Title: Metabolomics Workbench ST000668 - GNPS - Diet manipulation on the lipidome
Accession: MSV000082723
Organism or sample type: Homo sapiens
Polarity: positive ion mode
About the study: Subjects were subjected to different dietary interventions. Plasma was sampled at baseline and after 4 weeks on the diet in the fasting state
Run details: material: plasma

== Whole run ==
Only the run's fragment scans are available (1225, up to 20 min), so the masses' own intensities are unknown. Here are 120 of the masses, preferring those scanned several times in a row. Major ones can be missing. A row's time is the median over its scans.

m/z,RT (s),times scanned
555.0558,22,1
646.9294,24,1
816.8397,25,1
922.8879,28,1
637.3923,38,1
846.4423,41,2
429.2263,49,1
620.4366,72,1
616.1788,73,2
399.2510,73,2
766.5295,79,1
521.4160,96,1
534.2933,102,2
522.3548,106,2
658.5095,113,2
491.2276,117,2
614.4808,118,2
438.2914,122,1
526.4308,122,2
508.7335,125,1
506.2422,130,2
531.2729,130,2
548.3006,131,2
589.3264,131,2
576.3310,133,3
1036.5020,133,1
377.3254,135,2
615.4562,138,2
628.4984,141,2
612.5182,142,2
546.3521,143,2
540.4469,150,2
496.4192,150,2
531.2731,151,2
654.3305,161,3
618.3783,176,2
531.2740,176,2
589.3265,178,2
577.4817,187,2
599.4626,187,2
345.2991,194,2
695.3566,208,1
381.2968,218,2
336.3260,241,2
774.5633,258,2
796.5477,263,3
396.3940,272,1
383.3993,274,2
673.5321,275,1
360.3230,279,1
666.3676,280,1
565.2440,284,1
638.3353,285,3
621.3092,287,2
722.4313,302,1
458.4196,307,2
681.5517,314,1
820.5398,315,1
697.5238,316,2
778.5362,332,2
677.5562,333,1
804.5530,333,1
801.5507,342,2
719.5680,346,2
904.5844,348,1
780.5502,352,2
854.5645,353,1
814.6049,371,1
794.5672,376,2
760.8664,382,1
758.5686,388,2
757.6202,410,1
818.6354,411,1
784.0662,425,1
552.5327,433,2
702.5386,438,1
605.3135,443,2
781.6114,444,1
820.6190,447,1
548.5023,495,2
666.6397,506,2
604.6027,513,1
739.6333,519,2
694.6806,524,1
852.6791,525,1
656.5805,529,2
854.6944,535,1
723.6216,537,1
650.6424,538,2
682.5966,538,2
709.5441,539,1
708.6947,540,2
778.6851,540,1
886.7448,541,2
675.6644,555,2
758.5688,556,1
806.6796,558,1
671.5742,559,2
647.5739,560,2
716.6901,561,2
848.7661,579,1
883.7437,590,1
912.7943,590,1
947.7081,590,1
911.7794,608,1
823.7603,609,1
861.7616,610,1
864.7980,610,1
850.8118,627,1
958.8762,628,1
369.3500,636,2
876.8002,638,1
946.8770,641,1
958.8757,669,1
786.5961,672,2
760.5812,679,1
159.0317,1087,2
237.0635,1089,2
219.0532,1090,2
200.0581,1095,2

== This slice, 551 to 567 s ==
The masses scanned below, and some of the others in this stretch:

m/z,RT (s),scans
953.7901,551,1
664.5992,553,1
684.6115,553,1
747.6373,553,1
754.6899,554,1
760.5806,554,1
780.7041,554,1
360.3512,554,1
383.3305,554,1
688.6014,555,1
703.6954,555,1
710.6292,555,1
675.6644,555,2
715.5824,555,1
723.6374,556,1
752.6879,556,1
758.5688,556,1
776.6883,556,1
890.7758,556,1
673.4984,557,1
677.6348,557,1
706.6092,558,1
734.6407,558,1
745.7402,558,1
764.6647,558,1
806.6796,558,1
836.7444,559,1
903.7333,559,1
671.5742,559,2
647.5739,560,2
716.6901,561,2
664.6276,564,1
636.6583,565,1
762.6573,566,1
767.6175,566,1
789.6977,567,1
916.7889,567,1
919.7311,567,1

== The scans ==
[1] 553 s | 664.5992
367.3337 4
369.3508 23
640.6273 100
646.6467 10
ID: Ion formula C45H78NO2+; adduct and structure open. Some main peaks are unassigned, so the spectrum may be mixed.

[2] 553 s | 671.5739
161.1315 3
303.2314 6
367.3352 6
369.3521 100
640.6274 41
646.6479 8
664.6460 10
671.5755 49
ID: Probably CE 20:5, C47H74O2, as [M+H]+. (p = 0.72).
Fragment ions:
  303.2314 = C20H31O2+
  367.3352 = C27H43+
  369.3521 = C27H45+
  671.5755 = C47H75O2+ (precursor)

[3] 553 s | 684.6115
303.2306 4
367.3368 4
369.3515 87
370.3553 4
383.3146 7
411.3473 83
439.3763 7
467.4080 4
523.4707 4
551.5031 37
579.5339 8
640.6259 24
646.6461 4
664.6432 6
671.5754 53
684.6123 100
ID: Ion formula C41H82NO6+; adduct and structure open. (p = 1.00). Class: Glycerolipids.
Fragment ions:
  303.2306 = C20H31O2+
  367.3368 = C27H43+
  369.3515 = C27H45+
  383.3146 = C23H43O4+
  411.3473 = C25H47O4+
  439.3763 = C27H51O4+
  467.4080 = C29H55O4+
  523.4707 = C33H63O4+
  551.5031 = C35H67O4+
  579.5339 = C37H71O4+
  640.6259 = C40H82NO4+ (loss of CO2)
  684.6123 = C41H82NO6+ (precursor)

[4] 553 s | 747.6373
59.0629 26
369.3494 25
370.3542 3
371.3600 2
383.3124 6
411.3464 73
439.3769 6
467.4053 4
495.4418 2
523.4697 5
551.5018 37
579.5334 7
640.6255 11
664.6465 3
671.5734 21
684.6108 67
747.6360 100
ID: Ion formula probably C49H83N2O3+. This ion alone may not settle the call. (p = 0.88).
Fragment ions:
  411.3464 = C28H45NO+•
  551.5018 = C38H65NO+•
  579.5334 = C40H69NO+•
  640.6255 = C43H80N2O+•
  671.5734 = C47H75O2+ (loss of C2H8N2O)
  684.6108 = C48H78NO+ (loss of CH5NO2)
  747.6360 = C49H83N2O3+ (precursor)

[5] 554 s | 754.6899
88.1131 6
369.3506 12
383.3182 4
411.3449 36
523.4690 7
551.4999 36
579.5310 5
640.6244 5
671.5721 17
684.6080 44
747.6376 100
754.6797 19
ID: triacylglycerol; TG 43:0; C46H88O6; [M+NH4]+. Sum composition; the individual chains are not resolved.
Fragment ions:
  88.1131 = C5H14N+
  369.3506 = C27H45+
  411.3449 = C25H47O4+
  523.4690 = C33H63O4+
  551.4999 = C35H67O4+
  579.5310 = C37H71O4+
  640.6244 = C40H82NO4+

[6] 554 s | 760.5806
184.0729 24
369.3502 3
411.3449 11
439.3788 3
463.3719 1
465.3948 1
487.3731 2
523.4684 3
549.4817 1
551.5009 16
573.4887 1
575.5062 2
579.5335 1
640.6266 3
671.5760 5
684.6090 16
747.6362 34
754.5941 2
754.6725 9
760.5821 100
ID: PC 34:1, C42H82NO8P, [M+H]+; phosphatidylcholine by its class-specific fragments. Only the total of carbons and double bonds is known.
Fragment ions:
  184.0729 = C5H15NO4P+
  369.3502 = C27H45+
  411.3449 = C25H47O4+
  439.3788 = C27H51O4+
  523.4684 = C33H63O4+
  551.5009 = C35H67O4+
  640.6266 = C40H82NO4+
  671.5760 = C40H80O5P+ (loss of C2H3NO3)
  760.5821 = C42H83NO8P+ (precursor)

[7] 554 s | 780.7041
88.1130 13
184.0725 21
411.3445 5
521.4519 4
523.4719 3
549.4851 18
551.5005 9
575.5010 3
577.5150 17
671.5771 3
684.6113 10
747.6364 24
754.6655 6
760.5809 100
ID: Ion formula probably C48H94NO6+. Some main peaks are unassigned, so the spectrum may be mixed.

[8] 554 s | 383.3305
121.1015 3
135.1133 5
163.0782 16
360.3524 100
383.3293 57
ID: Ion formula C27H43O+; adduct and structure open. This scan alone may not settle the call. Some main peaks are unassigned, so the spectrum may be mixed.

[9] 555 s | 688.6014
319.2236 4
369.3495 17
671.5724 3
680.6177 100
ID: Comes out with scan 2, and together they fit one molecule, C47H74O2, as [M+H]+ there and [M+NH4]+ here. That would make the ion C47H78NO2+.

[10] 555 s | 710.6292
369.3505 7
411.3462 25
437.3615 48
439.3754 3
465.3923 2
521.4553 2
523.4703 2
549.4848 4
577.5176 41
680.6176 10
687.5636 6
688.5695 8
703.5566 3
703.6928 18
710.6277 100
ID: Ion formula C43H84NO6+; adduct and structure open. (p = 1.00). Class: Glycerolipids.
Fragment ions:
  369.3505 = C27H45+
  411.3462 = C25H47O4+
  437.3615 = C27H49O4+
  439.3754 = C27H51O4+
  465.3923 = C29H53O4+
  523.4703 = C33H63O4+
  549.4848 = C35H65O4+
  577.5176 = C37H69O4+
  680.6176 = C42H82NO5+ (loss of CH2O)
  710.6277 = C43H84NO6+ (precursor)

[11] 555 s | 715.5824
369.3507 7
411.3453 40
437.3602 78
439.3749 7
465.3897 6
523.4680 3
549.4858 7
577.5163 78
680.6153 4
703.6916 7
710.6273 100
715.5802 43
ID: Ion formula probably C43H80NaO6+. (p = 0.66).
Fragment ions:
  465.3897 = C27H54NaO4+
  715.5802 = C43H80NaO6+ (precursor)

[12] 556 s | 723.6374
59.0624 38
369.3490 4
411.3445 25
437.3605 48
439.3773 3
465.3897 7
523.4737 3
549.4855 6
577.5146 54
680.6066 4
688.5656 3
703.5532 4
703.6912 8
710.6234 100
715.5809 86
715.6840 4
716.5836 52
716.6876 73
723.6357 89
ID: Ion formula probably C47H83N2O3+. This ion alone may not settle the call. Some main peaks are unassigned, so the spectrum may be mixed.

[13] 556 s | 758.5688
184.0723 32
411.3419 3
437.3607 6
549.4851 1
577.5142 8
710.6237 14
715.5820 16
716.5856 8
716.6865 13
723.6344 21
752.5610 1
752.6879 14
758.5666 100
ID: PC 34:2, C42H80NO8P, [M+H]+; phosphatidylcholine by its class-specific fragments.
Fragment ions:
  184.0723 = C5H15NO4P+
  437.3607 = C27H49O4+
  758.5666 = C42H81NO8P+ (precursor)

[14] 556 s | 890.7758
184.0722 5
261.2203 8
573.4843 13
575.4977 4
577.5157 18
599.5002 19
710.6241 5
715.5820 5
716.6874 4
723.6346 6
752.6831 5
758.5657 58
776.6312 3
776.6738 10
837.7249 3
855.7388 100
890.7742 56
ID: Likely formula C55H100O7 ([M+NH4]+, ion C55H104NO7+). (p = 0.93). Class: Glycerolipids.
Fragment ions:
  261.2203 = C18H29O+
  573.4843 = C37H65O4+
  577.5157 = C37H69O4+
  710.6241 = C43H84NO6+
  716.6874 = C47H90NO3+
  776.6738 = C48H90NO6+
  855.7388 = C55H99O6+ (loss of H2O + NH3)
  890.7742 = C55H104NO7+ (precursor)

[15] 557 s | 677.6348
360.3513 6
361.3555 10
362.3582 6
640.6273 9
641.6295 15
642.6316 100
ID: Reads as inorganic or metal-containing ion. (p = 0.80)

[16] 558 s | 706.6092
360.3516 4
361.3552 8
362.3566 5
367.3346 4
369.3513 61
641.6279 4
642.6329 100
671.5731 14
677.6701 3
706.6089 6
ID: Ion formula C47H80NO3+; adduct and structure open. Some main peaks are unassigned, so the spectrum may be mixed.

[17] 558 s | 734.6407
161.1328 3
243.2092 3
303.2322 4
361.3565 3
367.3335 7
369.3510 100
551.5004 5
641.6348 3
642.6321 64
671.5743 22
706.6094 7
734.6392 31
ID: Likely formula C49H80O3 ([M+NH4]+, ion C49H84NO3+). (p = 0.76).
Fragment ions:
  367.3335 = C27H43+
  369.3510 = C27H45+
  671.5743 = C47H75O2+
  706.6094 = C47H80NO3+ (loss of C2H4)
  734.6392 = C49H84NO3+ (precursor)
Structure candidates for C49H80O3 [M+NH4]+, most likely first:
  CCCCCc1oc(C=CCCCCCCCCC(=O)OC2CCC3(C)C(=CCC4C3CCC3(C)C(C(C)CCCC(C)C)CCC43)C2)c(C)c1C (37%)
  something else (63%)

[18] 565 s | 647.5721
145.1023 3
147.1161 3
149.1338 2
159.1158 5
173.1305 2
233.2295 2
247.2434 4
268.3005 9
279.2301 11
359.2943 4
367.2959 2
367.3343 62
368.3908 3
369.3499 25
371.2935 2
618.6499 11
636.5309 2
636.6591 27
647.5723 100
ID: Probably CE 18:3, C45H74O2, as [M+H]+. (p = 0.87).
Fragment ions:
  147.1161 = C11H15+
  159.1158 = C12H15+
  247.2434 = C18H31+
  279.2301 = C18H31O2+
  359.2943 = C24H39O2+
  367.3343 = C27H43+
  369.3499 = C27H45+
  647.5723 = C45H75O2+ (precursor)

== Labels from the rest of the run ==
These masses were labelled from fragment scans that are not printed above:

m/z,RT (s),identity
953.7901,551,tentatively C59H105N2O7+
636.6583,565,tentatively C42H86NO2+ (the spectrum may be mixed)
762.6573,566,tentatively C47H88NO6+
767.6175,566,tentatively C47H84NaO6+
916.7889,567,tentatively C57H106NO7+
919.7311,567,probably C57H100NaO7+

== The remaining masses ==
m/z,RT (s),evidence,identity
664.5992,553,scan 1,probably C45H78NO2+ (the spectrum may be mixed)
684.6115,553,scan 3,C41H82NO6+
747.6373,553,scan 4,tentatively C49H83N2O3+
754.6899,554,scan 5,"TG 43:0, C46H88O6 [M+NH4]+"
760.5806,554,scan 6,"PC 34:1, C42H82NO8P [M+H]+"
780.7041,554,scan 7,tentatively C48H94NO6+ (the spectrum may be mixed)
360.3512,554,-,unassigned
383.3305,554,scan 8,probably C27H43O+ (the spectrum may be mixed)
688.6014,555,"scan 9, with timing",probably [M+NH4]+ of the molecule that gives 671.5742 (likely CE 20:5)
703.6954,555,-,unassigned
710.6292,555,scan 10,C43H84NO6+
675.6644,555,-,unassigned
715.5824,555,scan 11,tentatively C43H80NaO6+
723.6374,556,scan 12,tentatively C47H83N2O3+ (the spectrum may be mixed)
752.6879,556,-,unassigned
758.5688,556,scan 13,"PC 34:2, C42H80NO8P [M+H]+"
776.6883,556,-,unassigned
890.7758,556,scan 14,probably C55H100O7 [M+NH4]+
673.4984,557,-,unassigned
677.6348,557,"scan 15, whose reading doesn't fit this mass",unassigned
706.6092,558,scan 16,probably C47H80NO3+ (the spectrum may be mixed)
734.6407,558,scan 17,probably C49H80O3 [M+NH4]+
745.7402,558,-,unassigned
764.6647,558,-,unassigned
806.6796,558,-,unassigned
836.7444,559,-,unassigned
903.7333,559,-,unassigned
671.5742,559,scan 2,"likely CE 20:5, C47H74O2 [M+H]+"
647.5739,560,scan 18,"likely CE 18:3, C45H74O2 [M+H]+"
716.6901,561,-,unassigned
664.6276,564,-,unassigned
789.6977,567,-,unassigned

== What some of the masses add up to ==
- At 559 s, 2 masses probably come from one molecule, likely CE 20:5 (C47H74O2): 671.5742 [M+H]+ and 688.6014 [M+NH4]+.